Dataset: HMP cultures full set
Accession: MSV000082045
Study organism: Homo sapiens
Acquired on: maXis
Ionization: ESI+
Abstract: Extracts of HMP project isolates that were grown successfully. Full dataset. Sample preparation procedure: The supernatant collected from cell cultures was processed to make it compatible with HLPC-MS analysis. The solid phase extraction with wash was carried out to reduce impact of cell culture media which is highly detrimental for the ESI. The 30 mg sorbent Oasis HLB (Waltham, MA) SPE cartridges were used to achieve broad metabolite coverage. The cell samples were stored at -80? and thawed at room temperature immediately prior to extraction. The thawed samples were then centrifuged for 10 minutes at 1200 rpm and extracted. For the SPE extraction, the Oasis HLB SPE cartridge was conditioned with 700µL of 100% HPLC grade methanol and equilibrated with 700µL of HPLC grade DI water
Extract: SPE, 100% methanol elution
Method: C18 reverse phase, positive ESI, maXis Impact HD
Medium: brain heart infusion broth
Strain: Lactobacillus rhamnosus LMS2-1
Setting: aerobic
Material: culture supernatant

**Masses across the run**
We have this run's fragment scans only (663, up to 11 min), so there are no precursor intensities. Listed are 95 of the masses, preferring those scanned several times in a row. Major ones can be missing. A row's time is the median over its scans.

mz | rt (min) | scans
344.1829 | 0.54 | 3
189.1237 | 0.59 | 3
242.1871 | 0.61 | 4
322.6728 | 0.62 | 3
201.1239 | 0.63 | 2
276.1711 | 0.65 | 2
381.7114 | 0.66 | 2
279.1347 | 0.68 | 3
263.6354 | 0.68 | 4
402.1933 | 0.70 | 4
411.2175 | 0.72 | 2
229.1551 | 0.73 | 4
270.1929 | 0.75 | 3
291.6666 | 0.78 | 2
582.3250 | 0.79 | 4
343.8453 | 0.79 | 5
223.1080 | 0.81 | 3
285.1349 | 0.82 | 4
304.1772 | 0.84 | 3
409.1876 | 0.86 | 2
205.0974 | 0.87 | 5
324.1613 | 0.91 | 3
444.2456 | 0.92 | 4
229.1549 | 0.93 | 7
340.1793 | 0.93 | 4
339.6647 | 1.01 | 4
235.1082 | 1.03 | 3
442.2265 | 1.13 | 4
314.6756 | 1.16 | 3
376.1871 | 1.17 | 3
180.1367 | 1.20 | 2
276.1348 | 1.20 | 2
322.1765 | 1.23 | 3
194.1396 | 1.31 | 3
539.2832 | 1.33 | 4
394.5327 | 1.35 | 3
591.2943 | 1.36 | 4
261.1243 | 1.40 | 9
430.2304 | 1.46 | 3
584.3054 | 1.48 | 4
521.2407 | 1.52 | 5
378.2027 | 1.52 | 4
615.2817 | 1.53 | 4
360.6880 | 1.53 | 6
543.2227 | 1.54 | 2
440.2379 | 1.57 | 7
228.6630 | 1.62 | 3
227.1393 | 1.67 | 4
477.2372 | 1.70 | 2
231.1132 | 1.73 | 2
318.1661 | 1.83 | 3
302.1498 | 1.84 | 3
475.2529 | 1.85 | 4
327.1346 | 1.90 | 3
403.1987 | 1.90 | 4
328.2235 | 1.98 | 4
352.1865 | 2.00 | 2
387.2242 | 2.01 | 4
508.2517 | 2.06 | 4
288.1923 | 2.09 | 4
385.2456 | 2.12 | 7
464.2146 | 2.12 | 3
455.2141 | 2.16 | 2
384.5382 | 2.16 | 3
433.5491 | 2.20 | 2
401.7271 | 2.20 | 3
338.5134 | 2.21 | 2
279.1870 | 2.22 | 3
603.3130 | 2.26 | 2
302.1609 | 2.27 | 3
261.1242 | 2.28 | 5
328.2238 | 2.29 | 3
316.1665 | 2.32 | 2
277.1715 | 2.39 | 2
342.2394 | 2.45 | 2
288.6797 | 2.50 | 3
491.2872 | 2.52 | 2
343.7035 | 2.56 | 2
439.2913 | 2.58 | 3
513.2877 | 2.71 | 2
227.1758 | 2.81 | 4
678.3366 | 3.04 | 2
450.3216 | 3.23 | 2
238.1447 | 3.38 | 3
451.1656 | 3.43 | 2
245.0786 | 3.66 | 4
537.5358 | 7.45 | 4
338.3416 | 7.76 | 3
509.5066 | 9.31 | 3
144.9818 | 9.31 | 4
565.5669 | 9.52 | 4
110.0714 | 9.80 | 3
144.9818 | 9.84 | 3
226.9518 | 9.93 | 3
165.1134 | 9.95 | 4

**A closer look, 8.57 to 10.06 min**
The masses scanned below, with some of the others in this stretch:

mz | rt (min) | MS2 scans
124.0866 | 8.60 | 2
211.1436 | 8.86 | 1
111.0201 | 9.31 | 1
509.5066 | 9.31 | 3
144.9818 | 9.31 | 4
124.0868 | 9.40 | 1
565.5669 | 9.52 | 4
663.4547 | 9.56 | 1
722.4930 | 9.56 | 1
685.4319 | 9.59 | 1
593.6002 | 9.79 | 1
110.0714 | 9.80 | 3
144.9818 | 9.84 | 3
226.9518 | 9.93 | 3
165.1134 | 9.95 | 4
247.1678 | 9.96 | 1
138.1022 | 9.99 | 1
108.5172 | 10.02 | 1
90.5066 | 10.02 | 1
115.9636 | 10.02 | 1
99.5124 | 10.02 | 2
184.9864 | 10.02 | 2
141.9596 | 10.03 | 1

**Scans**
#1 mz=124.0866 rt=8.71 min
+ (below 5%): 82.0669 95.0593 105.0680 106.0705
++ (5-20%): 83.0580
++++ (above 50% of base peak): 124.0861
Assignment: The ion is C6H10N3+.

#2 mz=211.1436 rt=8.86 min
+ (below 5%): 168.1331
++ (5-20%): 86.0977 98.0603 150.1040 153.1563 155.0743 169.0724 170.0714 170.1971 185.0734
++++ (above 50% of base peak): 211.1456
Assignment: C11H19N2O2+; most likely C11H18N2O2 as [M+H]+. No structure assigned.

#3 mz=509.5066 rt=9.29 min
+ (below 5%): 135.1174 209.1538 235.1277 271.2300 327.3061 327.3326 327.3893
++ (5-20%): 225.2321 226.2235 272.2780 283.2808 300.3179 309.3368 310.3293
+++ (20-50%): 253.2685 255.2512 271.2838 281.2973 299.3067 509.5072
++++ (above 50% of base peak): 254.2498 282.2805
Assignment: The ion is C32H65N2O2+. This scan alone may not settle the call.

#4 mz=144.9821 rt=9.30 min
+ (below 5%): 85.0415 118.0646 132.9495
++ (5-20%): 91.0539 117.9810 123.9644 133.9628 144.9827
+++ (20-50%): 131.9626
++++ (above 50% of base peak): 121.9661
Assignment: Reads as inorganic or metal-containing ion.

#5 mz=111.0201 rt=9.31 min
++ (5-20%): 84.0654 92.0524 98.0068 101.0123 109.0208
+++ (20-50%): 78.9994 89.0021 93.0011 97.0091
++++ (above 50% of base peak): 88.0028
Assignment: The ion is C2H8O3P+. This scan alone may not settle the call. Some main peaks are unassigned, so the spectrum may be mixed.

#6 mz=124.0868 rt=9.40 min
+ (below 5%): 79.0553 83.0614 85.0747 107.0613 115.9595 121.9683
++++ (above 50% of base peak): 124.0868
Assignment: The ion is C6H10N3+.

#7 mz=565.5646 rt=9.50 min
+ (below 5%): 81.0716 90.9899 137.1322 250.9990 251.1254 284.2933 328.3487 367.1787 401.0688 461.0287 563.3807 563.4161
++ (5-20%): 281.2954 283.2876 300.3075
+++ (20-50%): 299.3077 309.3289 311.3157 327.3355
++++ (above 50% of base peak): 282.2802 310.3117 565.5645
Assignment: Likely N-[2-(hexadecanoylamino)ethyl]octadecanamide, CCCCCCCCCCCCCCCCCC(=O)NCCNC(=O)CCCCCCCCCCCCCCC or a close isomer (C36H72N2O2, [M+H]+).
Peaks: 281.2954 C18H37N2+; 282.2802 C18H36NO+; 299.3077 C18H39N2O+; 310.3117 C20H40NO+; 327.3355 C20H43N2O+; 565.5645 precursor

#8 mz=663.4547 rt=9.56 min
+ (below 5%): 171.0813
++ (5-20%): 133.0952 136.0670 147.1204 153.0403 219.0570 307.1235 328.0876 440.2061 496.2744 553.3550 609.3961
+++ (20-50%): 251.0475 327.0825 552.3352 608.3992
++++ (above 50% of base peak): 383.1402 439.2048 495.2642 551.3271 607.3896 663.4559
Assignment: [M+H]+ of C42H63O4P. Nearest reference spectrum Tris(2,4-di-tert-butylphenyl)phosphate, CC(C)(C)c1ccc(OP(=O)(Oc2ccc(C(C)(C)C)cc2C(C)(C)C)Oc2ccc(C(C)(C)C)cc2C(C)(C)C)c(C(C)(C)C)c1; the fit is partial, so an isomer is as likely. Class: Organic acids and derivatives > Organic phosphoric acids and derivatives.
Peaks: 383.1402 C22H24O4P+; 439.2048 C26H32O4P+; 495.2642 C30H40O4P+; 496.2744 C30H41O4P+•; 551.3271 C34H48O4P+; 552.3352 C34H49O4P+•; 607.3896 C38H56O4P+; 608.3992 C38H57O4P+•; 663.4559 precursor

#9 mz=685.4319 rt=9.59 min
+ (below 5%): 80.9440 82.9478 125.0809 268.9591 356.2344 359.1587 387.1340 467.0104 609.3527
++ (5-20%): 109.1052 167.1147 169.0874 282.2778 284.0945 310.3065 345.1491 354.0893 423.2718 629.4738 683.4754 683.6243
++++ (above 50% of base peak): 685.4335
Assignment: Comes out with scan 8, and together they fit one molecule, C42H63O4P, as [M+H]+ there and [M+Na]+ here. The ion is then C42H63NaO4P+.

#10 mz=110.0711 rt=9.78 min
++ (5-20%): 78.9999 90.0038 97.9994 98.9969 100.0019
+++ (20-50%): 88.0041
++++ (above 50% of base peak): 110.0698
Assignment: Tentative composition C5H8N3+.

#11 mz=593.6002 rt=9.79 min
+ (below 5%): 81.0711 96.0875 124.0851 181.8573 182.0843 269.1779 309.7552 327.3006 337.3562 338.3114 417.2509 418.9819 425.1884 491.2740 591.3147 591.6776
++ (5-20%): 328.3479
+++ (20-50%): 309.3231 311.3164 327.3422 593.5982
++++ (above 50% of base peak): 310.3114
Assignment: [M+H]+ of C38H76N2O2; a weak lead is CCCCCCCCCCCCCCCCCC(=O)NCCNC(=O)CCCCCCCCCCCCCCCCC or something close to it. Likely class: Fatty Acyls. This scan alone may not settle the call.
Peaks: 310.3114 C20H40NO+; 593.5982 precursor

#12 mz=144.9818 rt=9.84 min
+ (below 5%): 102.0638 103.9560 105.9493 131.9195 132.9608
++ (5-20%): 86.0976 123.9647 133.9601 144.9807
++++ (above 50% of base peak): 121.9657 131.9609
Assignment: Reads as inorganic or metal-containing ion.

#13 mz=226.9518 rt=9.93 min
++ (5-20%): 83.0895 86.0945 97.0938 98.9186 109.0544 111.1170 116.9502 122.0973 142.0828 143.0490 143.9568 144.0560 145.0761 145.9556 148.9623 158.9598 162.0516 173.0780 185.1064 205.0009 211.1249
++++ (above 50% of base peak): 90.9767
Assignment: Reads as salt cluster ion. This scan alone may not settle the call.

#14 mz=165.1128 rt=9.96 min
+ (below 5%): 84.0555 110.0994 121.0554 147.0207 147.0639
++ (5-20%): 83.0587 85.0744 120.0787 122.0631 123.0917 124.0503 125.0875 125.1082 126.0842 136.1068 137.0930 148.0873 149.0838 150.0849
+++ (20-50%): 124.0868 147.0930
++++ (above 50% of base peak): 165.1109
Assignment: Mass differences fit NH3 to 148.0873. Low-mass fragments fit 123.0917 C7H11N2+.

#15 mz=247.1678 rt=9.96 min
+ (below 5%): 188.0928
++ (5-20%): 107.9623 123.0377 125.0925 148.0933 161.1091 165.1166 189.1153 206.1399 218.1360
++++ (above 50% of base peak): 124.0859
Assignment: The ion is C12H19N6+. This scan alone may not settle the call.
Peaks: 124.0859 C6H10N3+; 188.0928 C9H10N5+; 206.1399 C10H16N5+

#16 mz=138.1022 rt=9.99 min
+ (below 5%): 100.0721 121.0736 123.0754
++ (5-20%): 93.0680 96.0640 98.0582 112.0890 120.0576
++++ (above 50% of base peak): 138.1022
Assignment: C7H12N3+; most likely C7H11N3 as [M+H]+. No structure assigned.

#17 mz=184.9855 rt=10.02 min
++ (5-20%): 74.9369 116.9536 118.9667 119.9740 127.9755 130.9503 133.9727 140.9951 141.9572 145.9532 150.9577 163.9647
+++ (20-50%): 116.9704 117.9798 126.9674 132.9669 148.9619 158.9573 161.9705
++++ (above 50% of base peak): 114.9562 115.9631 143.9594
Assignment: Reads as inorganic or metal-containing ion.

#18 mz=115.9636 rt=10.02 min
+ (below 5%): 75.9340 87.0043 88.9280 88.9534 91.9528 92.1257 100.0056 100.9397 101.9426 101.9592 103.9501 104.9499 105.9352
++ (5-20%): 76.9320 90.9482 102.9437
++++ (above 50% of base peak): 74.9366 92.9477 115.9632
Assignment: Reads as inorganic or metal-containing ion.

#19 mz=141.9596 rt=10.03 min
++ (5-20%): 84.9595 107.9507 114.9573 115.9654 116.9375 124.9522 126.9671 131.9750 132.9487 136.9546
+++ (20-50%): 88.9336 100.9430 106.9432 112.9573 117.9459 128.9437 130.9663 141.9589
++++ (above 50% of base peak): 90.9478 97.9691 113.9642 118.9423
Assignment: Mass differences fit CO to 113.9642, CO2 to 97.9691.

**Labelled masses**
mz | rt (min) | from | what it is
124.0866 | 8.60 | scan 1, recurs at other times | probably C6H10N3+ (perhaps background, or a peak's tail)
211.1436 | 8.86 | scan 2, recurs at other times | probably C11H18N2O2 [M+H]+ (perhaps background, or a peak's tail)
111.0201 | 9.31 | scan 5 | probably C2H8O3P+ (the spectrum may be mixed)
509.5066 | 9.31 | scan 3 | probably C32H65N2O2+
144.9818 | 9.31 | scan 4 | probably an inorganic or metal-containing ion
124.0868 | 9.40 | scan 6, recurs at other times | probably C6H10N3+ (perhaps background, or a peak's tail)
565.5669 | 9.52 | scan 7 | likely N-[2-(hexadecanoylamino)ethyl]octadecanamide or an isomer, C36H72N2O2 [M+H]+, usually a lab contaminant
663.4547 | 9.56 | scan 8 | tentatively Tris(2,4-di-tert-butylphenyl)phosphate or an isomer, C42H63O4P [M+H]+, usually a lab contaminant
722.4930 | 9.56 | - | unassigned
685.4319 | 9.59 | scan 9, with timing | probably [M+Na]+ of the molecule that gives 663.4547 (tentatively Tris(2,4-di-tert-butylphenyl)phosphate or an isomer), usually a lab contaminant
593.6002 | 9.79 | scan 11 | tentatively CCCCCCCCCCCCCCCCCC(=O)NCCNC(=O)CCCCCCCCCCCCCCCCC or an isomer, C38H76N2O2 [M+H]+, usually a lab contaminant
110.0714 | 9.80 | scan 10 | tentatively C5H8N3+
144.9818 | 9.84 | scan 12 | probably an inorganic or metal-containing ion
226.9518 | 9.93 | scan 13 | probably a salt cluster ion
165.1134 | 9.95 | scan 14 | unassigned
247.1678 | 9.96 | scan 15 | probably C12H19N6+
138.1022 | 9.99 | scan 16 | probably C7H11N3 [M+H]+
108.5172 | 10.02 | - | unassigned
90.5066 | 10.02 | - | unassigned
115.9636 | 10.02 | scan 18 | probably an inorganic or metal-containing ion
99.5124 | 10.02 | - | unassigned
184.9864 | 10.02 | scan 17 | probably an inorganic or metal-containing ion
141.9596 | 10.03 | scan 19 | unassigned

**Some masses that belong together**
- At 9.56 min, 2 masses probably come from one molecule, tentatively Tris(2,4-di-tert-butylphenyl)phosphate or an isomer (C42H63O4P), usually a lab contaminant: 663.4547 [M+H]+ and 685.4319 [M+Na]+.